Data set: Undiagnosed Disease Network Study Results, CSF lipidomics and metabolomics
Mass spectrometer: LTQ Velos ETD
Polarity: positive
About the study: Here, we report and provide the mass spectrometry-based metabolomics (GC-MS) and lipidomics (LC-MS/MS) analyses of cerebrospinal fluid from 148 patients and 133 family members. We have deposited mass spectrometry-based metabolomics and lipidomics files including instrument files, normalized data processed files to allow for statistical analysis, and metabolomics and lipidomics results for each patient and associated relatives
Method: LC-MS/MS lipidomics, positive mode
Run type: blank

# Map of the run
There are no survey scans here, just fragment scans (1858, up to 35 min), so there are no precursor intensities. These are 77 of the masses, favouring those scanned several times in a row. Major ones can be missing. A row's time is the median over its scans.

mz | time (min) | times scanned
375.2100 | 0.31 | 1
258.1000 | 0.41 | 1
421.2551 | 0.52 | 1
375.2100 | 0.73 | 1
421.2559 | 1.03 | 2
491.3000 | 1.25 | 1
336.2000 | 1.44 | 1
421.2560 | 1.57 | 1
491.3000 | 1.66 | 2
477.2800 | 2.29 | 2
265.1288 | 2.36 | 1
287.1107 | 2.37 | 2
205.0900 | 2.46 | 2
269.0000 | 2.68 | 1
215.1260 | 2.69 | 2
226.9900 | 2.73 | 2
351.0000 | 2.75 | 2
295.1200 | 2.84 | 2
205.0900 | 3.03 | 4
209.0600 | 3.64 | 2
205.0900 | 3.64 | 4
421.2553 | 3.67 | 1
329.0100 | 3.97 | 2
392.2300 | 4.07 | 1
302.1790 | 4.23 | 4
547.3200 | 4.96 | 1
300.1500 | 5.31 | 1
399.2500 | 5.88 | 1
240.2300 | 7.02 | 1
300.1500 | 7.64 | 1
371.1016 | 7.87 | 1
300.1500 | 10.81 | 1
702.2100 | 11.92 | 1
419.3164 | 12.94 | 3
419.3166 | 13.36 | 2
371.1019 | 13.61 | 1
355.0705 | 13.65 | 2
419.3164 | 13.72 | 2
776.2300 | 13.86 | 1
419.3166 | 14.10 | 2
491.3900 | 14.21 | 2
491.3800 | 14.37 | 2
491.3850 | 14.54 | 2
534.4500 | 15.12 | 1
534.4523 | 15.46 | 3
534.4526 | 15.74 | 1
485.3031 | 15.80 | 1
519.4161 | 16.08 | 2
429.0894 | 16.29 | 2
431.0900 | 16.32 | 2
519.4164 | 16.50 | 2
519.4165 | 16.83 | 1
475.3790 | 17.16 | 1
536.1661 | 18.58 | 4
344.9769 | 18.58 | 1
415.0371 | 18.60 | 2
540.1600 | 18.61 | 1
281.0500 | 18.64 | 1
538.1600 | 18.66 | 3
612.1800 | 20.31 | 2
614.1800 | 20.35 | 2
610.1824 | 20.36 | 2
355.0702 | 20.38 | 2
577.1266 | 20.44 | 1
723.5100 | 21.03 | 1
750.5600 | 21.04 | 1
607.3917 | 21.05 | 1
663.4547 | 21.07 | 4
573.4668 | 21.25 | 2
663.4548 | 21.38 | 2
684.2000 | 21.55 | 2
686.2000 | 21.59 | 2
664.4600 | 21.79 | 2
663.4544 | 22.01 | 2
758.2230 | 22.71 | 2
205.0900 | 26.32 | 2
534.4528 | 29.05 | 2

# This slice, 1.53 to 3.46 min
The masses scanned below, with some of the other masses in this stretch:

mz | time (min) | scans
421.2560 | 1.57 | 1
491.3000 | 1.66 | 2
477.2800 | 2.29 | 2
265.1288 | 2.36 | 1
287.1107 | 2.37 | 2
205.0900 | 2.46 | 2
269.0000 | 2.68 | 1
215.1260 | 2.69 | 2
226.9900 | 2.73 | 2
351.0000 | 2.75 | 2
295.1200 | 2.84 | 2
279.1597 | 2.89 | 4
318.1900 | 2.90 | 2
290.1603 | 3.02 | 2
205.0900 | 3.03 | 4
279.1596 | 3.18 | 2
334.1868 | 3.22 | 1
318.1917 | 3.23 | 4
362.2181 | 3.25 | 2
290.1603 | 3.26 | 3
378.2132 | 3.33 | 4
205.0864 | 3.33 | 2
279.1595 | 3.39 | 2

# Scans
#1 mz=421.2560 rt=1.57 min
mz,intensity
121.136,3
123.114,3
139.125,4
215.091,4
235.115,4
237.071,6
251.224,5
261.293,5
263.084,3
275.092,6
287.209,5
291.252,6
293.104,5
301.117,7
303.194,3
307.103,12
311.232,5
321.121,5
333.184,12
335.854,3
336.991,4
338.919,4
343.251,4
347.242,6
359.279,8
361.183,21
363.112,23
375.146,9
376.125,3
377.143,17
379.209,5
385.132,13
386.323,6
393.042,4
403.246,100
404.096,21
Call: Tentative formulas, best first: C19H37N2O8+, score 0.48. Precursor loses H2O to 403.246.

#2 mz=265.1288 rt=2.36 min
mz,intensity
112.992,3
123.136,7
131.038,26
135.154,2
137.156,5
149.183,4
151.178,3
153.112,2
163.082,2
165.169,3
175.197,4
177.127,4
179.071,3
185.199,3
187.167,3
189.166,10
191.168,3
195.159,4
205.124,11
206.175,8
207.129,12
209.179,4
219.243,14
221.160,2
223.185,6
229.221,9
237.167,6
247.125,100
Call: Ion formula C11H21O7+; adduct and structure open. This ion alone may not settle the call. Some main peaks are unassigned, so the spectrum may be mixed.

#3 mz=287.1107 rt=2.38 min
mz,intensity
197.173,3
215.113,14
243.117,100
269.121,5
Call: Ion formula C11H20NaO7+; adduct and structure open. A better scan would help confirm this.

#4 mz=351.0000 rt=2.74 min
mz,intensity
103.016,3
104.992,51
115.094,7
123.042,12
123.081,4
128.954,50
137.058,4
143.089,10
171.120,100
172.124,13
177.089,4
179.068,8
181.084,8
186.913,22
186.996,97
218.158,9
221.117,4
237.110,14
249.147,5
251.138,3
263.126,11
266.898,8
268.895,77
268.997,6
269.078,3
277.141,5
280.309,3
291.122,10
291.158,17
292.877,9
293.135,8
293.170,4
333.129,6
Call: Likely salt cluster ion: C8H12O8Na5+. A better scan would help confirm this. Estimated probability 0.95.

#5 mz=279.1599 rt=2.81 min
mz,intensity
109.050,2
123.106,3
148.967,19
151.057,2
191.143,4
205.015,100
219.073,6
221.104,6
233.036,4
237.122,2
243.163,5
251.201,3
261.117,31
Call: Ion formula C16H23O4+; adduct and structure open. A better scan would help confirm this. Some main peaks are unassigned, so the spectrum may be mixed.

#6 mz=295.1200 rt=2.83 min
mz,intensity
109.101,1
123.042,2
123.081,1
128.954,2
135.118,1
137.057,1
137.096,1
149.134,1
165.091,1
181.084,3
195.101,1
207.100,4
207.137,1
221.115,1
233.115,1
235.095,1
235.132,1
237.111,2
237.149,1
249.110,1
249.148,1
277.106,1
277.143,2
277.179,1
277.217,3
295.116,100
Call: By mass alone: 149.134 C11H17+, 135.118 C10H15+, 109.101 C8H13+.

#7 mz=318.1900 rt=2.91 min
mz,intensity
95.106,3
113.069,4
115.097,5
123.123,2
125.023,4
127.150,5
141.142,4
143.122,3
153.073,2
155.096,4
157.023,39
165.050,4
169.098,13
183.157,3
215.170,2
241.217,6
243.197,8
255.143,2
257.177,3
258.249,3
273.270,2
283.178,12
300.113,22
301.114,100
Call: Ion formula C15H28NO6+; adduct and structure open. A better scan would help confirm this. Some main peaks are unassigned, so the spectrum may be mixed.

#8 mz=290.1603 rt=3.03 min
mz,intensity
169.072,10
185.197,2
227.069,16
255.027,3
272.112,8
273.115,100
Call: Ion formula C13H24NO6+; adduct and structure open. A better scan would help confirm this. Some main peaks are unassigned, so the spectrum may be mixed.

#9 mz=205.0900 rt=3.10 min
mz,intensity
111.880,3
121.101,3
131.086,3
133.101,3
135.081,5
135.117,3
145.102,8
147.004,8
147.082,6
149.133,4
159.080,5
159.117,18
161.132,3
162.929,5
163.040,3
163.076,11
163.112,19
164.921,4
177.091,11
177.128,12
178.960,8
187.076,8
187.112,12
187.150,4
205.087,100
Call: By mass alone: 133.101 C10H13+.

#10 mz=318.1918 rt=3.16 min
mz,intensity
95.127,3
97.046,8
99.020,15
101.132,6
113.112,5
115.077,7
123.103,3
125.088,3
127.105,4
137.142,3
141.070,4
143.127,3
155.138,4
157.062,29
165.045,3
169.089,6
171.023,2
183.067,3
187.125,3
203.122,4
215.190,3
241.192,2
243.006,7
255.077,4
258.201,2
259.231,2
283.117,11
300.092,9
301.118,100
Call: Ion formula C15H28NO6+; adduct and structure open. A better scan would help confirm this. Some main peaks are unassigned, so the spectrum may be mixed.

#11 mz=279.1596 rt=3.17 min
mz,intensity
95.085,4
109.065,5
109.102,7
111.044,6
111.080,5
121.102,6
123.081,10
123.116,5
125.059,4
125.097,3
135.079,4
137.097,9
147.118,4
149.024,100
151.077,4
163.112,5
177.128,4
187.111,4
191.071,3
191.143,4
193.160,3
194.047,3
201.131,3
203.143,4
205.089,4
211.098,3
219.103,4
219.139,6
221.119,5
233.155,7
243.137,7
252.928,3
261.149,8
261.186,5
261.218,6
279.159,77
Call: C16H23O4+; most likely C16H22O4 as [M+H]+. No structure assigned. Estimated probability 1.00.
Peak formulas, by exact mass: 279.159: C16H23O4+ precursor | 261.149: C16H21O3+ (loss of H2O) | 243.137: C16H19O2+ (loss of 2 H2O) | 233.155: C15H21O2+ (loss of CH2O2) | 221.119: C13H17O3+ (loss of C3H6O) | 219.139: C14H19O2+ (loss of C2H4O2) | 219.103: C13H15O3+ (loss of C3H8O) | 177.128: C12H17O+ | 163.112: C11H15O+ | 149.024: C8H5O3+ | 137.097: C9H13O+ | 123.116: C9H15+ | 123.081: C8H11O+ | 121.102: C9H13+ | 111.080: C7H11O+ | 111.044: C6H7O2+ | 109.102: C8H13+ | 109.065: C7H9O+ | 95.085: C7H11+

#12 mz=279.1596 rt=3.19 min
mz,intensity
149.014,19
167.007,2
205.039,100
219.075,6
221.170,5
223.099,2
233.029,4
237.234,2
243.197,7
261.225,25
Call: Ion formula C16H23O4+; adduct and structure open. A better scan would help confirm this. Some main peaks are unassigned, so the spectrum may be mixed.

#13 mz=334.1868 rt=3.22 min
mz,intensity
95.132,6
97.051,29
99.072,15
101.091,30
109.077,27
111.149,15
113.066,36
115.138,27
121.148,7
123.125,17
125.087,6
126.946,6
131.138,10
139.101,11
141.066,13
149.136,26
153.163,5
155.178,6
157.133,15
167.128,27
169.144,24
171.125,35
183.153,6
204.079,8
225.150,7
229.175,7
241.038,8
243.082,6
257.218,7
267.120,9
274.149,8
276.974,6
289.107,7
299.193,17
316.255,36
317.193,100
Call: Tentative composition C15H28NO7+. A better scan would help confirm this. Some main peaks are unassigned, so the spectrum may be mixed.

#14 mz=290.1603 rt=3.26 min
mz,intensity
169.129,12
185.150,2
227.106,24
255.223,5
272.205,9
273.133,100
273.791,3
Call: C13H24NO6+; most likely C13H20O6 as [M+NH4]+. No structure assigned. A better scan would help confirm this. Estimated probability 0.86.
Chance of each structure for C13H20O6 [M+NH4]+: 0.04 6,8-dioxotridecanedioic acid, O=C(O)CCCCC(=O)CC(=O)CCCCC(=O)O | 0.03 CCC1CC(=O)OC(C)CC(=O)OC(C)CC(=O)O1 | 0.03 CC(C)(CC(=O)CC(=O)CC(C)(C)C(=O)O)C(=O)O (in silico) | 0.90 something else
Peak formulas, by exact mass: 273.133: C13H21O6+ (loss of NH3)

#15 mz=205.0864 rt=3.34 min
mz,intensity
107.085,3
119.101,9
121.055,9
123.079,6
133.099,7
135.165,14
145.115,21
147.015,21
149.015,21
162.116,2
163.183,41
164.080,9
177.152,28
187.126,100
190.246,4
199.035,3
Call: Tentative composition C12H13O3+. A better scan would help confirm this. Some main peaks are unassigned, so the spectrum may be mixed.

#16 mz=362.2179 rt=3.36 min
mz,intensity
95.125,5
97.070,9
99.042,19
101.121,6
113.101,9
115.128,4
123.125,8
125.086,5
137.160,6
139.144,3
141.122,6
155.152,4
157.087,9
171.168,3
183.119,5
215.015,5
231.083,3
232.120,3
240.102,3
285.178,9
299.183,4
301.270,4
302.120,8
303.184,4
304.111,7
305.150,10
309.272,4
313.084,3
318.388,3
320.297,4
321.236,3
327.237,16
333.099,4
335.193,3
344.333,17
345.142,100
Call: Tentative composition C17H32NO7+. The call may need more than this one scan. Some main peaks are unassigned, so the spectrum may be mixed.

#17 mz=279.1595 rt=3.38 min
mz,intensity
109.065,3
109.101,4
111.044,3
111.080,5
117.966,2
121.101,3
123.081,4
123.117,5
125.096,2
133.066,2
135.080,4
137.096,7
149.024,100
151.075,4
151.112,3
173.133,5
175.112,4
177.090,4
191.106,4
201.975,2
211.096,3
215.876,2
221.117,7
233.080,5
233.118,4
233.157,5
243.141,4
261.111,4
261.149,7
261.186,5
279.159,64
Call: C16H23O4+; most likely C16H22O4 as [M+H]+. No structure assigned. Estimated probability 0.88.
Chance of each structure for C16H22O4 [M+H]+: 0.16 Dibutyl phthalate, CCCCOC(=O)c1ccccc1C(=O)OCCCC | 0.04 bis(prop-1-ynyl) decanedioate, CC#COC(=O)CCCCCCCCC(=O)OC#CC | 0.80 something else
Peak formulas, by exact mass: 279.159: C16H23O4+ precursor | 261.149: C16H21O3+ (loss of H2O) | 233.118: C14H17O3+ (loss of C2H6O) | 221.117: C13H17O3+ (loss of C3H6O) | 175.112: C12H15O+ | 173.133: C13H17+ | 151.075: C9H11O2+ | 149.024: C8H5O3+ | 137.096: C9H13O+ | 135.080: C9H11O+ | 123.117: C9H15+ | 123.081: C8H11O+ | 111.080: C7H11O+

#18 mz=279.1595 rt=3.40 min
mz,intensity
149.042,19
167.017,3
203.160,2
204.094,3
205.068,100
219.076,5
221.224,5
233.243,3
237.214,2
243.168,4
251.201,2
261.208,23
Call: Ion formula C16H23O4+; adduct and structure open. A better scan would help confirm this. Some main peaks are unassigned, so the spectrum may be mixed.

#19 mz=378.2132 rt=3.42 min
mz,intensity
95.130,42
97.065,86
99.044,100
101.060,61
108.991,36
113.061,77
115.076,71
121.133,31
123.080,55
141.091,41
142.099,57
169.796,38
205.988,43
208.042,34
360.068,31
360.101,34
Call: Tentative composition C17H32NO8+. The call may need more than this one scan. Estimated probability 0.57.
Peak formulas, by exact mass: 141.091: C8H13O2+ | 123.080: C8H11O+ | 115.076: C6H11O2+ | 113.061: C6H9O2+ | 101.060: C5H9O2+ | 99.044: C5H7O2+ | 97.065: C6H9O+

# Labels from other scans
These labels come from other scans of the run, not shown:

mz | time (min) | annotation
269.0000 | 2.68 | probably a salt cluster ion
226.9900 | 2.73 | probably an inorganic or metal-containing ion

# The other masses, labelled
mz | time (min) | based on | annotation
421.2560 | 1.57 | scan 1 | unassigned
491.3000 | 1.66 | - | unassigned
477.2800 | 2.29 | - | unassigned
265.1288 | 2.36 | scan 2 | probably C11H21O7+ (the spectrum may be mixed)
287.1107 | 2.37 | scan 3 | probably C11H20NaO7+
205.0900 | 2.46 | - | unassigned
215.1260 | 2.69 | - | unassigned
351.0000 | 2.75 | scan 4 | probably a salt cluster ion
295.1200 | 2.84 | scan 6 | unassigned
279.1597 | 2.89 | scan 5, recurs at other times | probably C16H23O4+ (the spectrum may be mixed) (perhaps background, or a peak's tail)
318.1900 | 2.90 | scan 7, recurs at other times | probably C15H28NO6+ (the spectrum may be mixed) (perhaps background, or a peak's tail)
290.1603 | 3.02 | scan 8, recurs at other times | probably C13H24NO6+ (the spectrum may be mixed) (perhaps background, or a peak's tail)
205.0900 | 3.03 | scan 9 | unassigned
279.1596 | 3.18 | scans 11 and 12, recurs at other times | probably C16H22O4 [M+H]+ (perhaps background, or a peak's tail)
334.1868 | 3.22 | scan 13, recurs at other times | tentatively C15H28NO7+ (the spectrum may be mixed) (perhaps background, or a peak's tail)
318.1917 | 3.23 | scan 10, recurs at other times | probably C15H28NO6+ (the spectrum may be mixed) (perhaps background, or a peak's tail)
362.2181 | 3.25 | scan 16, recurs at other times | tentatively C17H32NO7+ (the spectrum may be mixed) (perhaps background, or a peak's tail)
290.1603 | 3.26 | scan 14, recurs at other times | probably C13H20O6 [M+NH4]+ (perhaps background, or a peak's tail)
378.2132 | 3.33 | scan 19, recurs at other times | tentatively C17H32NO8+ (perhaps background, or a peak's tail)
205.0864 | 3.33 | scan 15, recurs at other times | tentatively C12H13O3+ (the spectrum may be mixed) (perhaps background, or a peak's tail)
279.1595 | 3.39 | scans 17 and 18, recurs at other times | probably C16H22O4 [M+H]+ (perhaps background, or a peak's tail)